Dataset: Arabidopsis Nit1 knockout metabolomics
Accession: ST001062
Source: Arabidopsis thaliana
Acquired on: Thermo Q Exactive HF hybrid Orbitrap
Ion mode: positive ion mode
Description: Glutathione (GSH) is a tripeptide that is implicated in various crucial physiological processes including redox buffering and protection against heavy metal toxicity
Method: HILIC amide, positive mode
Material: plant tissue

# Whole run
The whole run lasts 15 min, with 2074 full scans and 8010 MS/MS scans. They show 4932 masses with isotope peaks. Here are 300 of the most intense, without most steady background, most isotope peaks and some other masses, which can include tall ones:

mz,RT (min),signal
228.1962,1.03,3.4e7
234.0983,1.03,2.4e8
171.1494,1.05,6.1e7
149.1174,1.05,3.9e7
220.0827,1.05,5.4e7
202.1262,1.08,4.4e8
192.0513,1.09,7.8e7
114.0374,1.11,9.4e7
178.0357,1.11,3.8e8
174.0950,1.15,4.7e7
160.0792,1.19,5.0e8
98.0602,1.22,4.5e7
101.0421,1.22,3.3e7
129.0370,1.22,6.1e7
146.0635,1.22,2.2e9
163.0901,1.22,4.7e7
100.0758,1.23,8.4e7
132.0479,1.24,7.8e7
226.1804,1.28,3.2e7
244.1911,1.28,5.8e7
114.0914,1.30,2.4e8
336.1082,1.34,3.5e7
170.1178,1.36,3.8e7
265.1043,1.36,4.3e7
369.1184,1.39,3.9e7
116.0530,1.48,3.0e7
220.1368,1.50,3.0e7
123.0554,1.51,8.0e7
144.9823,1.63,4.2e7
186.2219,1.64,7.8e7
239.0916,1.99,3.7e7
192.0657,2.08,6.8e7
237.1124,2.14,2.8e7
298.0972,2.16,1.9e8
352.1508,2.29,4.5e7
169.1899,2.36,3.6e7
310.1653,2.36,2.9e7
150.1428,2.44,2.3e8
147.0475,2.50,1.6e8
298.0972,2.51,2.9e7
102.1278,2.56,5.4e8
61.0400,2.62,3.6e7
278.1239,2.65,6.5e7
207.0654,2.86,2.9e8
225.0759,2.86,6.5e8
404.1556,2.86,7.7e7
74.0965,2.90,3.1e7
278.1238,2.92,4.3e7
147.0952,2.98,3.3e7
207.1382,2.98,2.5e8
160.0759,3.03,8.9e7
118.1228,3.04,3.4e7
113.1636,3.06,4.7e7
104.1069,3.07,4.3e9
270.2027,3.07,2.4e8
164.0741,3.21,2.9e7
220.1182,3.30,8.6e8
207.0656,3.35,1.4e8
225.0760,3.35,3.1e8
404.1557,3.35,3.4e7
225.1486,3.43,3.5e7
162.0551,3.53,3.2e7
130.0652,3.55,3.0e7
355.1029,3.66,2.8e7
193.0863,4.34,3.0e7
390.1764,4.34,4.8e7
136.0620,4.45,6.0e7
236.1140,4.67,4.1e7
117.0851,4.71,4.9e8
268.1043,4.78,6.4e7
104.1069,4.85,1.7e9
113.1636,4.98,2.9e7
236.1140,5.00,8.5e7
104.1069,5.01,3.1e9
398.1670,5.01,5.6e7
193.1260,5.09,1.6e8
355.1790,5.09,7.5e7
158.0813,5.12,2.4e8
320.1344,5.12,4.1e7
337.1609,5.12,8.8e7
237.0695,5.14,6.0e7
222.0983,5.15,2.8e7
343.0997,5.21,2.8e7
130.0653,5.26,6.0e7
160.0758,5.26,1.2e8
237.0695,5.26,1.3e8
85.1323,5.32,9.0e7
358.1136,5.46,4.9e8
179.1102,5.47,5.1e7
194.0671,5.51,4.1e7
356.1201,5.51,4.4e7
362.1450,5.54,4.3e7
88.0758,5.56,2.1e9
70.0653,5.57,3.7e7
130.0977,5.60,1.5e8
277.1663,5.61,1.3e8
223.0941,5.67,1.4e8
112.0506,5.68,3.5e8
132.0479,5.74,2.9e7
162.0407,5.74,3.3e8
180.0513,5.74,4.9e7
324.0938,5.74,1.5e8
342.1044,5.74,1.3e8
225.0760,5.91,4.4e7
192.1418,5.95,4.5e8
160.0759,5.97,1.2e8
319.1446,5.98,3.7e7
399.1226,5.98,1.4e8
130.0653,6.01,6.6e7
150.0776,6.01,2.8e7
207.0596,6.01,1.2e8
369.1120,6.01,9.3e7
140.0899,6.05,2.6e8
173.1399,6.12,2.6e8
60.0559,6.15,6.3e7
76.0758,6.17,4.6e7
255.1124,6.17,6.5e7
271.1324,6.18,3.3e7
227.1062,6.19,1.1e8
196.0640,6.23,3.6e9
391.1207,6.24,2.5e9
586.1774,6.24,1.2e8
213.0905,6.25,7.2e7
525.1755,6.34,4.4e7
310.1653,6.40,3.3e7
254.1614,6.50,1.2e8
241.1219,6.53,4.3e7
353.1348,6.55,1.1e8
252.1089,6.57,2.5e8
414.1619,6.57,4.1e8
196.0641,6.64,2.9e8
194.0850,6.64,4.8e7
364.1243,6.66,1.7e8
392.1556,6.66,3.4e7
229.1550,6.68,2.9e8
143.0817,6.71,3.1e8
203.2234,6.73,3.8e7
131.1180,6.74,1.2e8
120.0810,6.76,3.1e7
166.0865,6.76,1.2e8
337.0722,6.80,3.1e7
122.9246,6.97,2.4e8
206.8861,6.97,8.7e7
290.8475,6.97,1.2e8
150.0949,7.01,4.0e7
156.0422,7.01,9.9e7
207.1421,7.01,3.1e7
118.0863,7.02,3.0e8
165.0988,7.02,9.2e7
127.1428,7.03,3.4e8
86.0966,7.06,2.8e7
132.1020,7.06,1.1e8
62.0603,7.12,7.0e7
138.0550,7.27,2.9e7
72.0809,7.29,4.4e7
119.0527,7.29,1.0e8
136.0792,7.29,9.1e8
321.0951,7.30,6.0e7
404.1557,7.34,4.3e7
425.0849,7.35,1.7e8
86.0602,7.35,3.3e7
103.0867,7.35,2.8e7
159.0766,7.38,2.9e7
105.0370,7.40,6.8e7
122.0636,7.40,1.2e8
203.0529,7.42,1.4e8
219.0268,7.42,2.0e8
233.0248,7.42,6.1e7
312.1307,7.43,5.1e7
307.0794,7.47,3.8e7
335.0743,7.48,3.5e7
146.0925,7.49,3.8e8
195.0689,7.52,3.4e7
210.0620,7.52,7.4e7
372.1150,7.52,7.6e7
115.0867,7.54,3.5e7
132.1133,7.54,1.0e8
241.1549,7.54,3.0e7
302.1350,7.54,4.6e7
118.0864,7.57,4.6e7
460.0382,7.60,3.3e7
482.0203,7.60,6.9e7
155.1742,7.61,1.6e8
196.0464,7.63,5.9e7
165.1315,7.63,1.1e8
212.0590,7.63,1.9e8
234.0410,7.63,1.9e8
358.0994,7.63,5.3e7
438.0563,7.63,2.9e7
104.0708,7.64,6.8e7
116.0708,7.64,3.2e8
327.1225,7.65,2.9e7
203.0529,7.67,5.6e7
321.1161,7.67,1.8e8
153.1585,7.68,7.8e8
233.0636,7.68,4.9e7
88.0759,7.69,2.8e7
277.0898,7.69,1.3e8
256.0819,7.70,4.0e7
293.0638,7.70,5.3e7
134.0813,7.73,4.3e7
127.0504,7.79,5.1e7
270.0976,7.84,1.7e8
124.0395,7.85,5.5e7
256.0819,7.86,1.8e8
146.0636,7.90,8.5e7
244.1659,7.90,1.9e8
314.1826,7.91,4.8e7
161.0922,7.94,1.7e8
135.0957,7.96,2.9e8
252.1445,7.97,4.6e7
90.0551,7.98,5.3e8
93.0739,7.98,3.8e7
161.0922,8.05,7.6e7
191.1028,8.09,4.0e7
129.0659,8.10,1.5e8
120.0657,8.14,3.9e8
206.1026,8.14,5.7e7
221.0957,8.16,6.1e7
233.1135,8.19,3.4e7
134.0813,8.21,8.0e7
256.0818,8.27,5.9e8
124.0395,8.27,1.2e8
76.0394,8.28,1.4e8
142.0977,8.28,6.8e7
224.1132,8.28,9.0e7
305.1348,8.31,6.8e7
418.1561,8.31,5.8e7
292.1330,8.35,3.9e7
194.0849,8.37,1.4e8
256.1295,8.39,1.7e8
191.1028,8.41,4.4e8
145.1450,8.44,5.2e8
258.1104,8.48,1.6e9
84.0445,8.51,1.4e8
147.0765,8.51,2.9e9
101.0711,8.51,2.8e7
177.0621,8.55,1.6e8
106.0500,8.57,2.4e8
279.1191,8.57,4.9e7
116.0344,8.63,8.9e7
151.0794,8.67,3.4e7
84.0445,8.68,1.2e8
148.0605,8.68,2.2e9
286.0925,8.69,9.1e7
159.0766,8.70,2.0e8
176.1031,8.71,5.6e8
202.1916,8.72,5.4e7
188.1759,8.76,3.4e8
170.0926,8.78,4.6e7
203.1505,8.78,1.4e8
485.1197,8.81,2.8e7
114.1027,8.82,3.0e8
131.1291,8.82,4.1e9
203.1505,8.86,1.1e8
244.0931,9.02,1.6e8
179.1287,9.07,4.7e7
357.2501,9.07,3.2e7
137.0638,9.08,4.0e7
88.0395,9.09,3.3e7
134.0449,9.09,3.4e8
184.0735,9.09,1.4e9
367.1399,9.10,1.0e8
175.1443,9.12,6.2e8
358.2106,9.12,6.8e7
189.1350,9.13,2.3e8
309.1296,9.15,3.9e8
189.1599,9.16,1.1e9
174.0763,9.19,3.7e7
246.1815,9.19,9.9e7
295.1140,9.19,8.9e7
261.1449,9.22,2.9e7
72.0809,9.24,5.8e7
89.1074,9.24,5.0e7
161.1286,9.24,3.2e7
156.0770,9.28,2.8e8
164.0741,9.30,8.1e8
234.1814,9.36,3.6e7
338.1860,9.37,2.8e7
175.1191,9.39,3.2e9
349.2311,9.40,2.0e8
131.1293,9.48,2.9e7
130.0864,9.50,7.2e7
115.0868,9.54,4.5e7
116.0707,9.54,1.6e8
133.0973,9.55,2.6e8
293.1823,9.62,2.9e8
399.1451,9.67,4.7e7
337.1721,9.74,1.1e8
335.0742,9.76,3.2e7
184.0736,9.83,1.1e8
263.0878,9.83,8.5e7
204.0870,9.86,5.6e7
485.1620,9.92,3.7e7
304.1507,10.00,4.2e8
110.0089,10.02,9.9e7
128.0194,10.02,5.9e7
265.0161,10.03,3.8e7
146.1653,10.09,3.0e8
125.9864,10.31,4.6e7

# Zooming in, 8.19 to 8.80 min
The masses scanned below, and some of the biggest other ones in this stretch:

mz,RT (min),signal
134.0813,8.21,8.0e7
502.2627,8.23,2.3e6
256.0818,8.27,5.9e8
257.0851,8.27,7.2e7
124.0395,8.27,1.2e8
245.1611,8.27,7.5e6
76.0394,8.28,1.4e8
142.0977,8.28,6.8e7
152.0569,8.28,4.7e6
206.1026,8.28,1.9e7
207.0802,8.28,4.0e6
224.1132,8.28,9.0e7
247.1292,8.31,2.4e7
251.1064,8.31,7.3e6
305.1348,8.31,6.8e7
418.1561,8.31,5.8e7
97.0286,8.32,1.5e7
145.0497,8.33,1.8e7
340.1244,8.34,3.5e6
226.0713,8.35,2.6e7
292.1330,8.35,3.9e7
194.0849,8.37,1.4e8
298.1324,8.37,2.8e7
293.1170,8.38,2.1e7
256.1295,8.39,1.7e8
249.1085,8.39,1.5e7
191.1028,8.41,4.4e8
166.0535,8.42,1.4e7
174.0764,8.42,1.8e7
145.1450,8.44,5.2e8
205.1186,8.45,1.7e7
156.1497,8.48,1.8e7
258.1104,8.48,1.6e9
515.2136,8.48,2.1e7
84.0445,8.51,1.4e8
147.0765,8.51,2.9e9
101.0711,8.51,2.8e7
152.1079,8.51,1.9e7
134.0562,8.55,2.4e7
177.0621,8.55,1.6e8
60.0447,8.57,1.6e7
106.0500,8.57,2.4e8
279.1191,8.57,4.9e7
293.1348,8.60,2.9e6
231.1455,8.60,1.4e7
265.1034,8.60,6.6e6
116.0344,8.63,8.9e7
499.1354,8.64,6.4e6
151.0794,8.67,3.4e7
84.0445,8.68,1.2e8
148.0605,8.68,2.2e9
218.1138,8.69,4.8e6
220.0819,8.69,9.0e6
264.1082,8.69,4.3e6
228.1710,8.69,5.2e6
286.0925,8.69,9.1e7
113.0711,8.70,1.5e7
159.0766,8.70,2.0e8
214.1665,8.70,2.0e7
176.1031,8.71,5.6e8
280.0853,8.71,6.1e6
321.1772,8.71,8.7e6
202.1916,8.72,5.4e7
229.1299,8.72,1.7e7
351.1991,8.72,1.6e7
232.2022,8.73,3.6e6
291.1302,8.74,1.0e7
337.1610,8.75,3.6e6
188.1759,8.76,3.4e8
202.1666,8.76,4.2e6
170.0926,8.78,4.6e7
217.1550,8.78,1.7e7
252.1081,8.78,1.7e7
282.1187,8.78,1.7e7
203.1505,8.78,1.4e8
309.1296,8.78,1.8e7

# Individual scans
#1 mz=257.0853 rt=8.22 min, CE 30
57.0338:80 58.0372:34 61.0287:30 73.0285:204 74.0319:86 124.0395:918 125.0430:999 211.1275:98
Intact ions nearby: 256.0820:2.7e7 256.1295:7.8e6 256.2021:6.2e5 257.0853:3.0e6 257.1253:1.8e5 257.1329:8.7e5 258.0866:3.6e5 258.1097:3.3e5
Ion formula C11H14NO6+; adduct and structure open. The selected precursor is its M+1 isotope peak. Confidence 0.98.

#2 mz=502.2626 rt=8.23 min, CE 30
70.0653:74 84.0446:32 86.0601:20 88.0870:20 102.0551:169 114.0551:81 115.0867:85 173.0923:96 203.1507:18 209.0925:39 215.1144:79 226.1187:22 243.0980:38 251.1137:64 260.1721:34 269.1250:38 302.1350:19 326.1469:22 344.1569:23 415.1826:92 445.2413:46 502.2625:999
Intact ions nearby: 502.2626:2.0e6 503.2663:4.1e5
Ion C20H36N7O8+, likely [M+H]+ of C20H35N7O8; structure open. Confidence 0.93.
Peaks: m/z 502.2625 precursor | m/z 445.2413 C18H33N6O7+ (loss of C2H3NO) | m/z 415.1826 C17H27N4O8+ (loss of C3H9N3) | m/z 344.1569 C13H22N5O6+ | m/z 326.1469 C13H20N5O5+ | m/z 302.1350 C12H20N3O6+ | m/z 269.1250 C11H17N4O4+ | m/z 260.1721 C10H22N5O3+ | m/z 243.0980 C10H15N2O5+ | m/z 226.1187 C10H16N3O3+ | m/z 215.1144 C8H15N4O3+ | m/z 209.0925 C10H13N2O3+ | m/z 203.1507 C8H19N4O2+ | m/z 173.0923 C7H13N2O3+ | m/z 115.0867 C5H11N2O+ | m/z 114.0551 C5H8NO2+ | m/z 102.0551 C4H8NO2+ | m/z 88.0870 C3H10N3+ | m/z 86.0601 C4H8NO+ | m/z 84.0446 C4H6NO+ | m/z 70.0653 C4H8N+

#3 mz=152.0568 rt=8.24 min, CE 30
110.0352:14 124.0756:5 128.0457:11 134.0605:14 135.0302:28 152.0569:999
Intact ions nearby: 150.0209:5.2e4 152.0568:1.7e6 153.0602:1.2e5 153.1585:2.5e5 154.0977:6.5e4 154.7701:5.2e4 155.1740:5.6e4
Ion formula C5H6N5O+; adduct and structure open. Confidence 1.00.
Peaks: m/z 152.0569 precursor | m/z 135.0302 C5H3N4O+ (loss of NH3) | m/z 110.0352 C4H4N3O+ (loss of CH2N2)

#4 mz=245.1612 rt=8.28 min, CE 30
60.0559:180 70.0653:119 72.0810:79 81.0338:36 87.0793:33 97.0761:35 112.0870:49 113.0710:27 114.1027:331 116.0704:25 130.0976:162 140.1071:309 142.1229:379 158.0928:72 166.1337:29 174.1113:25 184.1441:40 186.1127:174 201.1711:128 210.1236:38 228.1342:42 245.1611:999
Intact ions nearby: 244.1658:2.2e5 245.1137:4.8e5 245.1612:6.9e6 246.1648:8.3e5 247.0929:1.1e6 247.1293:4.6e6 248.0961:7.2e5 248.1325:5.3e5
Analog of Octopine (CC(NC(CCCN=C(N)N)C(=O)O)C(=O)O); mass difference -1.9793, +CH2 -O. Likely C10H20N4O3, observed as [M+H]+. The formula is firmer than the structure.
Peaks: m/z 245.1611 precursor | m/z 228.1342 C10H18N3O3+ (loss of NH3) | m/z 186.1127 C9H16NO3+ (loss of CH5N3) | m/z 158.0928 C6H12N3O2+ (loss of C4H9NO) | m/z 142.1229 C8H16NO+ | m/z 140.1071 C8H14NO+ | m/z 130.0976 C5H12N3O+ | m/z 116.0704 C5H10NO2+ | m/z 114.1027 C5H12N3+ | m/z 113.0710 C5H9N2O+ | m/z 112.0870 C5H10N3+ | m/z 97.0761 C5H9N2+ | m/z 72.0810 C4H10N+ | m/z 70.0653 C4H8N+

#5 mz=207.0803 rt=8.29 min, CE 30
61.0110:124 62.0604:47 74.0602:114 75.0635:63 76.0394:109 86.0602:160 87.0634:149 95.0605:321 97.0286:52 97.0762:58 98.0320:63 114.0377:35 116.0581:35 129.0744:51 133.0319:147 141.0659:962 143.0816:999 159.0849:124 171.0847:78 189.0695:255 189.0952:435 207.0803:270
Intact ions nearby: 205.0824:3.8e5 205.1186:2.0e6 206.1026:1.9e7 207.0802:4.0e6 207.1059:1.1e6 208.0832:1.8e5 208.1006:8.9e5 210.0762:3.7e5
Ion C7H15N2O3S+, likely [M+H]+ of C7H14N2O3S; structure open. Confidence 0.77.
Peaks: m/z 207.0803 precursor | m/z 189.0695 C7H13N2O2S+ (loss of H2O) | m/z 143.0816 C6H11N2O2+ (loss of CH4OS) | m/z 141.0659 C6H9N2O2+ | m/z 133.0319 C5H9O2S+ (loss of C2H6N2O) | m/z 97.0762 C5H9N2+ | m/z 97.0286 C5H5O2+ | m/z 95.0605 C5H7N2+ | m/z 86.0602 C4H8NO+ | m/z 76.0394 C2H6NO2+ | m/z 74.0602 C3H8NO+ | m/z 62.0604 C2H8NO+ | m/z 61.0110 C2H5S+

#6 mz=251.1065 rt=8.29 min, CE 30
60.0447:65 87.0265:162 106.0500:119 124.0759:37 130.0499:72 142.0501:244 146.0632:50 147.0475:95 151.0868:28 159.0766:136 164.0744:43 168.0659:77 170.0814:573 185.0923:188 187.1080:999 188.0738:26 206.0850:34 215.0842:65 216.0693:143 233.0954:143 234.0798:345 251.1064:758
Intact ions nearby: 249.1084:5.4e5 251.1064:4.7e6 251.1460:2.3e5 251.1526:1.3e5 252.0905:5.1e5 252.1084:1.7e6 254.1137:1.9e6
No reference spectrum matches. No formula scored well. Precursor loses NH3 to 234.0798, H2O to 233.0954, H2O + NH3 to 216.0693. Low-mass fragments fit 159.0766 C6H11N2O3+, 130.0499 C5H8NO3+, 106.0500 C3H8NO3+, 60.0447 C2H6NO+.

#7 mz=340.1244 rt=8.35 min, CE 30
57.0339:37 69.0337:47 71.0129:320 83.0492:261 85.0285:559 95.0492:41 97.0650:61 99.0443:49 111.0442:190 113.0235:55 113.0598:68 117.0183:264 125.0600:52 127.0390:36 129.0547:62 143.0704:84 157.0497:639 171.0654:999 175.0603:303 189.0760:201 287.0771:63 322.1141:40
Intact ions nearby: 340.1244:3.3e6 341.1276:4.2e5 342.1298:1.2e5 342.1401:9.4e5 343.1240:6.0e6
Ion C12H22NO10+, likely [M+NH4]+ of C12H18O10; structure open. Confidence 0.76.
Chance of each structure for C12H18O10 [M+NH4]+: Lepidimoic acid, CC1OC(O)C(OC2OC(C(=O)O)=CC(O)C2O)C(O)C1O 0.17 | CC(O)C(O)C(O)C(C=O)OC1OC(C(=O)O)=CC(O)C1O 0.03 | something else 0.80
Peaks: m/z 287.0771 C12H15O8+ (loss of 2 H2O + NH3) | m/z 189.0760 C8H13O5+ | m/z 175.0603 C7H11O5+ | m/z 171.0654 C8H11O4+ | m/z 157.0497 C7H9O4+ | m/z 143.0704 C7H11O3+ | m/z 129.0547 C6H9O3+ | m/z 125.0600 C7H9O2+ | m/z 117.0183 C4H5O4+ | m/z 113.0598 C6H9O2+ | m/z 113.0235 C5H5O3+ | m/z 111.0442 C6H7O2+ | m/z 99.0443 C5H7O2+ | m/z 97.0650 C6H9O+ | m/z 95.0492 C6H7O+ | m/z 85.0285 C4H5O2+ | m/z 83.0492 C5H7O+ | m/z 71.0129 C3H3O2+ | m/z 69.0337 C4H5O+

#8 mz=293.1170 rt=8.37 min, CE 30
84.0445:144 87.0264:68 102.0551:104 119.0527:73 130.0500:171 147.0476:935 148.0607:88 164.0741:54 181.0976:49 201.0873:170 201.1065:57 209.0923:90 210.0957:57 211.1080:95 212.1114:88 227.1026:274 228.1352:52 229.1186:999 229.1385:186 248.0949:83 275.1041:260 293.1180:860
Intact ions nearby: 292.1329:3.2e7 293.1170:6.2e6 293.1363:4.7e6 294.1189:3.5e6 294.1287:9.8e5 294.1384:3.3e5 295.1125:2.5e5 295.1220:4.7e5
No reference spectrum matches. No formula scored well. Low-mass fragments fit 148.0607 C5H10NO4+, 130.0500 C5H8NO3+, 102.0551 C4H8NO2+, 84.0445 C4H6NO+.

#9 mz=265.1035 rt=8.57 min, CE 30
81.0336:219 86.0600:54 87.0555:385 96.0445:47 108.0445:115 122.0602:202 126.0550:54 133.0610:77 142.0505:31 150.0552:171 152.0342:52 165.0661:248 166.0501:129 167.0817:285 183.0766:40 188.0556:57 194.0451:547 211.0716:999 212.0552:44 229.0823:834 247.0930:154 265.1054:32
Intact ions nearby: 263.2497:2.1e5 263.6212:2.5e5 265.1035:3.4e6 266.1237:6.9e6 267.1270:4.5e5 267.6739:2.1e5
Ion C9H17N2O7+, likely [M+H]+ of C9H16N2O7; structure open. Confidence 0.97.
Peaks: m/z 265.1054 precursor | m/z 247.0930 C9H15N2O6+ (loss of H2O) | m/z 229.0823 C9H13N2O5+ (loss of 2 H2O) | m/z 212.0552 C9H10NO5+ (loss of 2 H2O + NH3) | m/z 211.0716 C9H11N2O4+ (loss of 3 H2O) | m/z 194.0451 C9H8NO4+ | m/z 188.0556 C7H10NO5+ (loss of C2H7NO2) | m/z 167.0817 C8H11N2O2+ | m/z 166.0501 C8H8NO3+ | m/z 165.0661 C8H9N2O2+ | m/z 152.0342 C7H6NO3+ | m/z 150.0552 C8H8NO2+ | m/z 133.0610 C4H9N2O3+ | m/z 126.0550 C6H8NO2+ | m/z 122.0602 C7H8NO+ | m/z 108.0445 C6H6NO+ | m/z 96.0445 C5H6NO+ | m/z 87.0555 C3H7N2O+ | m/z 86.0600 C4H8NO+ | m/z 81.0336 C5H5O+

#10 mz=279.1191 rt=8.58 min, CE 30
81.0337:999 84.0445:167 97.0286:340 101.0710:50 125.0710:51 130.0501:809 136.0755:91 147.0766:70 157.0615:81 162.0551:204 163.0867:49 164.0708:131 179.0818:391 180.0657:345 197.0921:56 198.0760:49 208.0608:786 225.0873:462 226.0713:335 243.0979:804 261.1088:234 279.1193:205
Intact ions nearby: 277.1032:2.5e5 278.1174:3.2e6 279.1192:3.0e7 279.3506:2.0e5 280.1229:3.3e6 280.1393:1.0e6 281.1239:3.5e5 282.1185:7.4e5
Ion C10H19N2O7+, likely [M+H]+ of C10H18N2O7; structure open. Confidence 0.96. Class: Carboxylic acids and derivatives.
Peaks: m/z 279.1193 precursor | m/z 261.1088 C10H17N2O6+ (loss of H2O) | m/z 243.0979 C10H15N2O5+ (loss of 2 H2O) | m/z 226.0713 C10H12NO5+ (loss of 2 H2O + NH3) | m/z 225.0873 C10H13N2O4+ (loss of 3 H2O) | m/z 208.0608 C10H10NO4+ | m/z 198.0760 C9H12NO4+ | m/z 197.0921 C9H13N2O3+ | m/z 180.0657 C9H10NO3+ | m/z 179.0818 C9H11N2O2+ | m/z 164.0708 C9H10NO2+ | m/z 163.0867 C9H11N2O+ | m/z 162.0551 C9H8NO2+ | m/z 157.0615 C6H9N2O3+ | m/z 147.0766 C5H11N2O3+ | m/z 136.0755 C8H10NO+ | m/z 130.0501 C5H8NO3+ | m/z 125.0710 C6H9N2O+ | m/z 101.0710 C4H9N2O+ | m/z 97.0286 C5H5O2+ | m/z 84.0445 C4H6NO+ | m/z 81.0337 C5H5O+

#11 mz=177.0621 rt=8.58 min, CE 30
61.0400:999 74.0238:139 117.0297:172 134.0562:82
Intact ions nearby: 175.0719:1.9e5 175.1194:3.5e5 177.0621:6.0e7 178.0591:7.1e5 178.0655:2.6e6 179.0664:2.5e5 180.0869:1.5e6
Allantoic acid, NC(=O)NC(NC(N)=O)C(=O)O; C4H8N4O4, [M+H]+. No standard was run. Confidence 0.90.
Chance of each structure for C4H8N4O4 [M+H]+: Allantoic acid, NC(=O)NC(NC(N)=O)C(=O)O 0.90 | something else 0.10
Peaks: m/z 134.0562 C3H8N3O3+ (loss of HNCO) | m/z 117.0297 C3H5N2O3+ (loss of CH4N2O) | m/z 74.0238 C2H4NO2+

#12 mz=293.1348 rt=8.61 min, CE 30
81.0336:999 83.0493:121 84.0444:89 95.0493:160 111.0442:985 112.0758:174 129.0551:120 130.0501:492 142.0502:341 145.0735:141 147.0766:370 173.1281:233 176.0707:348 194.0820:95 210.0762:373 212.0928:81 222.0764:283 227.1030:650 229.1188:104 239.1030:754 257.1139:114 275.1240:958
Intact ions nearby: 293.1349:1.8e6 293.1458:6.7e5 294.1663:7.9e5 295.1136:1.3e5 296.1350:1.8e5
Ion C11H21N2O7+, likely [M+H]+ of C11H20N2O7; structure open. Confidence 0.99.
Peaks: m/z 275.1240 C11H19N2O6+ (loss of H2O) | m/z 257.1139 C11H17N2O5+ (loss of 2 H2O) | m/z 239.1030 C11H15N2O4+ (loss of 3 H2O) | m/z 229.1188 C10H17N2O4+ (loss of CH2O2 + H2O) | m/z 227.1030 C10H15N2O4+ | m/z 222.0764 C11H12NO4+ | m/z 212.0928 C10H14NO4+ | m/z 210.0762 C10H12NO4+ | m/z 194.0820 C10H12NO3+ | m/z 176.0707 C10H10NO2+ | m/z 173.1281 C8H17N2O2+ | m/z 147.0766 C5H11N2O3+ | m/z 142.0502 C6H8NO3+ | m/z 130.0501 C5H8NO3+ | m/z 129.0551 C6H9O3+ | m/z 112.0758 C6H10NO+ | m/z 111.0442 C6H7O2+ | m/z 95.0493 C6H7O+ | m/z 84.0444 C4H6NO+ | m/z 83.0493 C5H7O+ | m/z 81.0336 C5H5O+

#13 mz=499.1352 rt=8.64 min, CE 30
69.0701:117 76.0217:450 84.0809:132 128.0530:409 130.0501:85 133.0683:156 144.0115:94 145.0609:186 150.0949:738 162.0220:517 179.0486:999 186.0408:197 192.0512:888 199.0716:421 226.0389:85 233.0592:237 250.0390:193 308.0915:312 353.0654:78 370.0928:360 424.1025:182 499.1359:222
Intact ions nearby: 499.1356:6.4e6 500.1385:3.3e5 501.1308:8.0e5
Ion C17H31N4O7S3+, likely [M+H]+ of C17H30N4O7S3; structure open. Confidence 0.99. Class: Carboxylic acids and derivatives.
Peaks: m/z 499.1359 precursor | m/z 424.1025 C15H26N3O5S3+ (loss of C2H5NO2) | m/z 370.0928 C12H24N3O4S3+ | m/z 353.0654 C12H21N2O4S3+ | m/z 250.0390 C8H12NO6S+ | m/z 226.0389 C6H12NO6S+ | m/z 199.0716 C8H11N2O4+ | m/z 162.0220 C5H8NO3S+ | m/z 150.0949 C6H16NOS+ | m/z 145.0609 C5H9N2O3+ | m/z 144.0115 C5H6NO2S+ | m/z 133.0683 C6H13OS+ | m/z 130.0501 C5H8NO3+ | m/z 128.0530 C6H10NS+ | m/z 84.0809 C5H10N+ | m/z 76.0217 C2H6NS+ | m/z 69.0701 C5H9+

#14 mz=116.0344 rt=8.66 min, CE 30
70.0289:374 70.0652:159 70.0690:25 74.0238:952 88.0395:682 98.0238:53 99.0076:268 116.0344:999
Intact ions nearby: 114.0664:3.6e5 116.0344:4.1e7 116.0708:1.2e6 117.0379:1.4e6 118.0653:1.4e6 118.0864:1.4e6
Ion formula C4H6NO3+; adduct and structure open. Confidence 1.00.
Peaks: m/z 116.0344 precursor | m/z 99.0076 C4H3O3+ (loss of NH3) | m/z 98.0238 C4H4NO2+ (loss of H2O) | m/z 88.0395 C3H6NO2+ (loss of CO) | m/z 74.0238 C2H4NO2+ (loss of C2H2O) | m/z 70.0289 C3H4NO+ (loss of CH2O2)

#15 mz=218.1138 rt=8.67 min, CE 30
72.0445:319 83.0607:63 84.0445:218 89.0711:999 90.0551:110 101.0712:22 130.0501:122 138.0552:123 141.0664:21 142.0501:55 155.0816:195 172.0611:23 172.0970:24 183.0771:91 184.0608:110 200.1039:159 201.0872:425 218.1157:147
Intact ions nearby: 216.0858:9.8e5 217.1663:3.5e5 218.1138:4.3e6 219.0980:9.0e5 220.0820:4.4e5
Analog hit: gamma-Glutamylglutamine | NC(=O)CCC(NC(=O)CCC(N)C(=O)O)C(=O)O | [M+H]+ | delta -58.0055 | -C2H2O2. Formula C8H15N3O4, [M+H]+. The link is tentative.
Peaks: m/z 218.1157 precursor | m/z 201.0872 C8H13N2O4+ (loss of NH3) | m/z 183.0771 C8H11N2O3+ (loss of H2O + NH3) | m/z 155.0816 C7H11N2O2+ (loss of CH5NO2) | m/z 138.0552 C7H8NO2+ | m/z 130.0501 C5H8NO3+ (loss of C3H8N2O) | m/z 101.0712 C4H9N2O+ | m/z 90.0551 C3H8NO2+ | m/z 89.0711 C3H9N2O+ | m/z 84.0445 C4H6NO+ | m/z 72.0445 C3H6NO+

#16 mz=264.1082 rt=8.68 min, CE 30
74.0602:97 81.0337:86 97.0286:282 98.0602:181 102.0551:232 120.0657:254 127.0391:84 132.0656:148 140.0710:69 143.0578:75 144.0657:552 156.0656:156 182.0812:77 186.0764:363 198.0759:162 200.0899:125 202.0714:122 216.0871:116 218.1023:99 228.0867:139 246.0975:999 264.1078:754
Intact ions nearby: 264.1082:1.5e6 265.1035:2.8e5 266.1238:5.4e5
Ion formula C10H18NO7+; adduct and structure open. Confidence 0.98.
Peaks: m/z 264.1078 precursor | m/z 246.0975 C10H16NO6+ (loss of H2O) | m/z 228.0867 C10H14NO5+ (loss of 2 H2O) | m/z 218.1023 C9H16NO5+ (loss of CH2O2) | m/z 216.0871 C9H14NO5+ (loss of CH4O2) | m/z 202.0714 C8H12NO5+ (loss of C2H6O2) | m/z 198.0759 C9H12NO4+ | m/z 186.0764 C8H12NO4+ (loss of C2H6O3) | m/z 182.0812 C9H12NO3+ | m/z 156.0656 C7H10NO3+ | m/z 144.0657 C6H10NO3+ | m/z 140.0710 C7H10NO2+ | m/z 132.0656 C5H10NO3+ | m/z 127.0391 C6H7O3+ | m/z 120.0657 C4H10NO3+ | m/z 102.0551 C4H8NO2+ | m/z 98.0602 C5H8NO+ | m/z 97.0286 C5H5O2+ | m/z 81.0337 C5H5O+ | m/z 74.0602 C3H8NO+

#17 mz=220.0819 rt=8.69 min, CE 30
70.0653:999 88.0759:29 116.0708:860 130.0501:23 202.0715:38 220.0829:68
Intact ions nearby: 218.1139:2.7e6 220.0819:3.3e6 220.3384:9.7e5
Ion C8H14NO6+, likely [M+H]+ of C8H13NO6; structure open. Confidence 0.98.
Chance of each structure for C8H13NO6 [M+H]+: NC(CCCOC(=O)CC(=O)O)C(=O)O (in silico) 0.21 | something else 0.79
Peaks: m/z 220.0829 precursor | m/z 116.0708 C5H10NO2+ | m/z 70.0653 C4H8N+

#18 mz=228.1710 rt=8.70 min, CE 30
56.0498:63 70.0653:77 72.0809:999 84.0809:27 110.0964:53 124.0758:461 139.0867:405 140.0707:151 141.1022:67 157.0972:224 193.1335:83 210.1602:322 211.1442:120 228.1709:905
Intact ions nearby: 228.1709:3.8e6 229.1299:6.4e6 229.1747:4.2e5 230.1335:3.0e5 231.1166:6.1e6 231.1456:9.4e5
Ion formula C11H22N3O2+; adduct and structure open. Confidence 0.95.
Peaks: m/z 228.1709 precursor | m/z 211.1442 C11H19N2O2+ (loss of NH3) | m/z 210.1602 C11H20N3O+ (loss of H2O) | m/z 193.1335 C11H17N2O+ (loss of H2O + NH3) | m/z 157.0972 C7H13N2O2+ (loss of C4H9N) | m/z 141.1022 C7H13N2O+ (loss of C4H9NO) | m/z 140.0707 C7H10NO2+ (loss of C4H12N2) | m/z 139.0867 C7H11N2O+ (loss of C4H11NO) | m/z 124.0758 C7H10NO+ | m/z 110.0964 C7H12N+ | m/z 72.0809 C4H10N+ | m/z 70.0653 C4H8N+ | m/z 56.0498 C3H6N+

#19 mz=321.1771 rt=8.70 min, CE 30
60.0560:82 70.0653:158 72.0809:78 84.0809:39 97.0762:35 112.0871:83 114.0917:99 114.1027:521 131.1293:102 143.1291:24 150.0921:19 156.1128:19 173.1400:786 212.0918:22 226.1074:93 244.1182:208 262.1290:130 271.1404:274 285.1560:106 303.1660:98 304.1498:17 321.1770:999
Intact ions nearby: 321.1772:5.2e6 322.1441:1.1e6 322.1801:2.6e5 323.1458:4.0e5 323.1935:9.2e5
Ion C12H25N4O6+, likely [M+H]+ of C12H24N4O6; structure open. Confidence 0.99.
Peaks: m/z 321.1770 precursor | m/z 303.1660 C12H23N4O5+ (loss of H2O) | m/z 285.1560 C12H21N4O4+ (loss of 2 H2O) | m/z 271.1404 C11H19N4O4+ | m/z 262.1290 C11H20NO6+ (loss of CH5N3) | m/z 244.1182 C11H18NO5+ (loss of CH7N3O) | m/z 226.1074 C11H16NO4+ | m/z 173.1400 C7H17N4O+ | m/z 131.1293 C5H15N4+ | m/z 114.1027 C5H12N3+ | m/z 114.0917 C6H12NO+ | m/z 112.0871 C5H10N3+ | m/z 97.0762 C5H9N2+ | m/z 84.0809 C5H10N+ | m/z 72.0809 C4H10N+ | m/z 70.0653 C4H8N+

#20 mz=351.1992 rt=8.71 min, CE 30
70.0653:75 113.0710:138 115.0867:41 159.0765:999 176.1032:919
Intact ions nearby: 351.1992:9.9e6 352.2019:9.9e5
Ion formula C12H27N6O6+; adduct and structure open. Confidence 1.00.
Peaks: m/z 176.1032 C6H14N3O3+ | m/z 159.0765 C6H11N2O3+ | m/z 115.0867 C5H11N2O+ | m/z 113.0710 C5H9N2O+ | m/z 70.0653 C4H8N+

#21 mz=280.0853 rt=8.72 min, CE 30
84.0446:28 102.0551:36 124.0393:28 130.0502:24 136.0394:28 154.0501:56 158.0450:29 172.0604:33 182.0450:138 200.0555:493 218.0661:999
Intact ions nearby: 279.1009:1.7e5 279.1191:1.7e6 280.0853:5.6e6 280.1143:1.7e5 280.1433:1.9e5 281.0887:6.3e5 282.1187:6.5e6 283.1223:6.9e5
Tentative composition C10H18NO6S+. Confidence 0.80.
Peaks: m/z 218.0661 C8H12NO6+ (loss of C2H6S) | m/z 200.0555 C8H10NO5+ | m/z 182.0450 C8H8NO4+ | m/z 154.0501 C7H8NO3+

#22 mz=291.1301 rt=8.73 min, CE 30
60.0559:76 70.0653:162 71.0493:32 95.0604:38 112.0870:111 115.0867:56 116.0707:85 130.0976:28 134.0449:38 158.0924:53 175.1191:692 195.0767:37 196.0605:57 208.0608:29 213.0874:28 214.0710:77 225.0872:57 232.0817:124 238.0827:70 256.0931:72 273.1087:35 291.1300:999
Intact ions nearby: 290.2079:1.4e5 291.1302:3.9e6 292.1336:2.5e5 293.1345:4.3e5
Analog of 5-carbamimidamido-2-(3-carboxypropanoylamino)pentanoic acid (N=C(N)NCCCC(NC(=O)CCC(=O)O)C(=O)O); mass difference +15.9949, +O. Likely C10H18N4O6, observed as [M+H]+. The scaffold is a hypothesis.
Peaks: m/z 291.1300 precursor | m/z 256.0931 C10H14N3O5+ (loss of H2O + NH3) | m/z 238.0827 C10H12N3O4+ (loss of 2 H2O + NH3) | m/z 232.0817 C9H14NO6+ (loss of CH5N3) | m/z 214.0710 C9H12NO5+ (loss of CH7N3O) | m/z 213.0874 C9H13N2O4+ (loss of CH6N2O2) | m/z 175.1191 C6H15N4O2+ | m/z 158.0924 C6H12N3O2+ | m/z 116.0707 C5H10NO2+ | m/z 112.0870 C5H10N3+ | m/z 95.0604 C5H7N2+ | m/z 70.0653 C4H8N+

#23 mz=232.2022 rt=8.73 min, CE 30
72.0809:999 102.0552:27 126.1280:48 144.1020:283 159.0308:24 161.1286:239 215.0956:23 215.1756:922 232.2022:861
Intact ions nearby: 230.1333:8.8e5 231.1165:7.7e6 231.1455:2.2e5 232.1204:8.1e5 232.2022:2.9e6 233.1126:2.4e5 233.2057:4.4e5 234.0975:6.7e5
Level 3: related to the [M+H]+ ion of 3-hydroxypropionyl spermidine, NCCCNCCCCNC(=O)CCO, with +CH2 (+14.0157 Da). Ion C11H26N3O2+, neutral C11H25N3O2. Probably one more CH2 (methylated form or homolog); the site is not known. The scaffold is a hypothesis.
Peaks: m/z 232.2022 precursor | m/z 215.1756 C11H23N2O2+ (loss of NH3) | m/z 161.1286 C7H17N2O2+ (loss of C4H9N) | m/z 144.1020 C7H14NO2+ (loss of C4H12N2) | m/z 126.1280 C8H16N+ | m/z 102.0552 C4H8NO2+ | m/z 72.0809 C4H10N+

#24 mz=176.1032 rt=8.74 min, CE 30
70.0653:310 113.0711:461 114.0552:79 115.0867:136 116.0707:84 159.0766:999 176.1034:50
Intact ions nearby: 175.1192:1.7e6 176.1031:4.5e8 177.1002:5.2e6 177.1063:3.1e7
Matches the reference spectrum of Citrulline. Formula C6H13N3O3, ion [M+H]+, structure NC(=O)NCCCC(N)C(=O)O.
Peaks: m/z 176.1034 precursor | m/z 159.0766 C6H11N2O3+ (loss of NH3) | m/z 116.0707 C5H10NO2+ from *CCCC(N)C(=O)O | m/z 115.0867 C5H11N2O+ (loss of CH3NO2) | m/z 114.0552 C5H8NO2+ (loss of CH6N2O) | m/z 113.0711 C5H9N2O+ (loss of CH5NO2) | m/z 70.0653 C4H8N+

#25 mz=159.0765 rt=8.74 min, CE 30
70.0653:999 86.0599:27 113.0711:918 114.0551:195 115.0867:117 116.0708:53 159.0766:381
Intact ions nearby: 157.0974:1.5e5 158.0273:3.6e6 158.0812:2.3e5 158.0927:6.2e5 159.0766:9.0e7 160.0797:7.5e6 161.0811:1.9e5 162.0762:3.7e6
Elutes with scan 24, and together they fit one molecule, C6H13N3O3, as [M+H]+ there and [M+H-NH3]+ here. That would make the ion C6H11N2O3+.
Peaks: m/z 159.0766 precursor | m/z 116.0708 C5H10NO2+ (loss of HNCO) | m/z 115.0867 C5H11N2O+ (loss of CO2) | m/z 114.0551 C5H8NO2+ (loss of CH3NO) | m/z 113.0711 C5H9N2O+ (loss of CH2O2) | m/z 70.0653 C4H8N+ (loss of C2H3NO3)

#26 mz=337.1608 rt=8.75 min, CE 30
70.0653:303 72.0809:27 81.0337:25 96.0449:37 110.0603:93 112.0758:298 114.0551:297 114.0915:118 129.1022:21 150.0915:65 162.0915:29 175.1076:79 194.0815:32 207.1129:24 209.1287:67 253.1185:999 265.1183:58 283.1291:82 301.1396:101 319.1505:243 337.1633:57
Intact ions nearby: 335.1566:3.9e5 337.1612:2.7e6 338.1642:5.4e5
Ion C13H25N2O8+, likely [M+H]+ of C13H24N2O8; structure open. Confidence 1.00.
Chance of each structure for C13H24N2O8 [M+H]+: CC(=O)NC(CCCNCC(=O)C(O)C(O)C(O)CO)C(=O)O (in silico) 0.16 | CC(=O)NCCCC(NCC(=O)C(O)C(O)C(O)CO)C(=O)O (in silico) 0.05 | something else 0.79
Peaks: m/z 337.1633 precursor | m/z 319.1505 C13H23N2O7+ (loss of H2O) | m/z 301.1396 C13H21N2O6+ (loss of 2 H2O) | m/z 283.1291 C13H19N2O5+ (loss of 3 H2O) | m/z 265.1183 C13H17N2O4+ | m/z 253.1185 C12H17N2O4+ | m/z 209.1287 C11H17N2O2+ | m/z 175.1076 C7H15N2O3+ | m/z 150.0915 C9H12NO+ | m/z 114.0915 C6H12NO+ | m/z 114.0551 C5H8NO2+ | m/z 112.0758 C6H10NO+ | m/z 110.0603 C6H8NO+ | m/z 70.0653 C4H8N+

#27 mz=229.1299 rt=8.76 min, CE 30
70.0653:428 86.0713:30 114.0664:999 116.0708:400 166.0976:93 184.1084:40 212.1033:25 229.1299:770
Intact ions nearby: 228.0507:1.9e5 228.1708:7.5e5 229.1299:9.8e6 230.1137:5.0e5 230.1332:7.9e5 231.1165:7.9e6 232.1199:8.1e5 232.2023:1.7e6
[M+H]+, C9H16N4O3, CC1N=C(NCCCC(N)C(=O)O)NC1=O, N(delta)-(5-Methyl-4-oxo-2-imidazolin-2-yl)ornithine [level 2] The isomer Cc1[nH]c(NCCCC(N)C(=O)O)nc1O fits about as well.
Peaks: m/z 229.1299 precursor | m/z 212.1033 C9H14N3O3+ (loss of NH3) | m/z 184.1084 C8H14N3O2+ (loss of CH3NO) | m/z 166.0976 C8H12N3O+ (loss of CH5NO2) | m/z 116.0708 C5H10NO2+ | m/z 114.0664 C4H8N3O+ | m/z 86.0713 C3H8N3+ | m/z 70.0653 C4H8N+

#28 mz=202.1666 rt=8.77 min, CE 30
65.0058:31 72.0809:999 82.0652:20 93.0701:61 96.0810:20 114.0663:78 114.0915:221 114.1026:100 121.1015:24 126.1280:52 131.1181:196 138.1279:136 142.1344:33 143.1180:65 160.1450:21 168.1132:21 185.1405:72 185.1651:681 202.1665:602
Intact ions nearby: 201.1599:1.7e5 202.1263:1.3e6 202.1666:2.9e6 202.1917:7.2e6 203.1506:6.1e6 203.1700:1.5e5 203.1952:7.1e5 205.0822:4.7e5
Ion C8H20N5O+, likely [M+H]+ of C8H19N5O; structure open. Confidence 0.94.
Chance of each structure for C8H19N5O [M+H]+: N=C(N)NCCCCNC(=O)CCN (in silico) 0.10 | N=C(N)NCCC(=O)NCCCCN (in silico) 0.06 | something else 0.84
Peaks: m/z 202.1665 precursor | m/z 185.1405 C8H17N4O+ (loss of NH3) | m/z 143.1180 C7H15N2O+ (loss of CH5N3) | m/z 131.1181 C6H15N2O+ (loss of C2H5N3) | m/z 114.1026 C5H12N3+ (loss of C3H8N2O) | m/z 114.0915 C6H12NO+ (loss of C2H8N4) | m/z 114.0663 C4H8N3O+ (loss of C4H12N2) | m/z 72.0809 C4H10N+

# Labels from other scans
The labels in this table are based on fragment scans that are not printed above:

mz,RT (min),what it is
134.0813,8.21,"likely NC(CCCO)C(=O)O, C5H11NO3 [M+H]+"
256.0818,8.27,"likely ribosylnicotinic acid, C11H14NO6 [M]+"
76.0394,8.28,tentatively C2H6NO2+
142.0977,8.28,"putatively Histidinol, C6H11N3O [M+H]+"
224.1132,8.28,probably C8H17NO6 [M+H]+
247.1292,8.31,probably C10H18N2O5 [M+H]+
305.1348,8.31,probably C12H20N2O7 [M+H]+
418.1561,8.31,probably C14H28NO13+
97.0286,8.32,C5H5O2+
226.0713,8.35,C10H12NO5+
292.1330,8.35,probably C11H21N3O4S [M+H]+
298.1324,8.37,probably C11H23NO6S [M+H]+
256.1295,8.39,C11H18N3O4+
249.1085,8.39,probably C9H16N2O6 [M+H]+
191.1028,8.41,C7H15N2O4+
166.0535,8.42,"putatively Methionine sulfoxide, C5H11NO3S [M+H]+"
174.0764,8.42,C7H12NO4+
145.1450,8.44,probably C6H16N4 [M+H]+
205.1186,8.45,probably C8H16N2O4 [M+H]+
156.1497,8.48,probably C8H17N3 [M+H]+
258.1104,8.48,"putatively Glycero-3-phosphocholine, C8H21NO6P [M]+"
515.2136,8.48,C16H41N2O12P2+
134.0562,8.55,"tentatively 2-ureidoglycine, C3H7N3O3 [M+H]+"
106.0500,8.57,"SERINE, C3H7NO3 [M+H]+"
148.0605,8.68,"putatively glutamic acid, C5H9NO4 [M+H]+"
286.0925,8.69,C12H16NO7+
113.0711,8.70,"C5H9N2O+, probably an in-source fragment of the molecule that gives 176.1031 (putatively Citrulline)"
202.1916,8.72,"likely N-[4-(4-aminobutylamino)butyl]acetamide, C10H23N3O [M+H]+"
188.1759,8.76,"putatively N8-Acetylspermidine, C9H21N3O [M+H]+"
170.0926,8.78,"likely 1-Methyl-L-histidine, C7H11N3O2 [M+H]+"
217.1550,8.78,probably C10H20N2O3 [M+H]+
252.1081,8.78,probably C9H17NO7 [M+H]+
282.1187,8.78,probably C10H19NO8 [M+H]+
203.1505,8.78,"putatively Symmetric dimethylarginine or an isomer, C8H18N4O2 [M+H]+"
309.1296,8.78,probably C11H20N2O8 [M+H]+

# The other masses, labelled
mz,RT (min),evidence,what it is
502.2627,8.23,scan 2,probably C20H35N7O8 [M+H]+
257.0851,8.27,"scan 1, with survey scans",probably an isotope peak of 256.0818
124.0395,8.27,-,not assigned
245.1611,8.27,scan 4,probably C10H20N4O3 [M+H]+
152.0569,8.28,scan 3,C5H6N5O+
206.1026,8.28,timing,probably [M+H-H2O]+ of the molecule that gives 224.1132 (C8H17NO6)
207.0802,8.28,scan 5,probably C7H14N2O3S [M+H]+
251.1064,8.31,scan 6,not assigned
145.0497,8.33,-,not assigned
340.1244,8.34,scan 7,probably C12H18O10 [M+NH4]+
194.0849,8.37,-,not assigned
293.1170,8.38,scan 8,not assigned
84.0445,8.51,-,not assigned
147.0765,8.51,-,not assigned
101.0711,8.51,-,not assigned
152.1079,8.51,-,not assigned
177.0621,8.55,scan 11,"Allantoic acid, C4H8N4O4 [M+H]+"
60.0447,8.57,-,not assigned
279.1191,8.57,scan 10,probably C10H18N2O7 [M+H]+
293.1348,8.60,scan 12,probably C11H20N2O7 [M+H]+
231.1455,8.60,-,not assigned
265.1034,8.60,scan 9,probably C9H16N2O7 [M+H]+
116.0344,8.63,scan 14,C4H6NO3+
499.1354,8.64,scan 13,probably C17H30N4O7S3 [M+H]+
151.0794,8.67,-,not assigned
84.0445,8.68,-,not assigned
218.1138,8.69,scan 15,probably C8H15N3O4 [M+H]+
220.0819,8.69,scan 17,probably C8H13NO6 [M+H]+
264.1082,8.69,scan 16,C10H18NO7+
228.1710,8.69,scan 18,C11H22N3O2+
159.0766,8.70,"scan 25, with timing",probably [M+H-NH3]+ of the molecule that gives 176.1031 (putatively Citrulline)
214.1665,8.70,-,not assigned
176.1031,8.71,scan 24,"putatively Citrulline, C6H13N3O3 [M+H]+"
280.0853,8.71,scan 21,tentatively C10H18NO6S+
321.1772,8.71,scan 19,probably C12H24N4O6 [M+H]+
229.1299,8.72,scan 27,"putatively N(delta)-(5-Methyl-4-oxo-2-imidazolin-2-yl)ornithine or an isomer, C9H16N4O3 [M+H]+"
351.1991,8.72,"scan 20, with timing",probably [2M+H]+ of the molecule that gives 176.1031 (putatively Citrulline)
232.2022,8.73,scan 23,probably C11H25N3O2 [M+H]+
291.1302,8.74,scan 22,probably C10H18N4O6 [M+H]+
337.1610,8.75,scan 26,probably C13H24N2O8 [M+H]+
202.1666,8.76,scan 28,probably C8H19N5O [M+H]+

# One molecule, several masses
- At 8.28 min, 2 masses probably come from one molecule, C8H17NO6: 224.1132 [M+H]+ and 206.1026 [M+H-H2O]+.
- At 8.71 min, 4 masses probably come from one molecule, putatively Citrulline (C6H13N3O3): 176.1031 [M+H]+, 351.1991 [2M+H]+, 159.0766 [M+H-NH3]+ and 113.0711 fragment.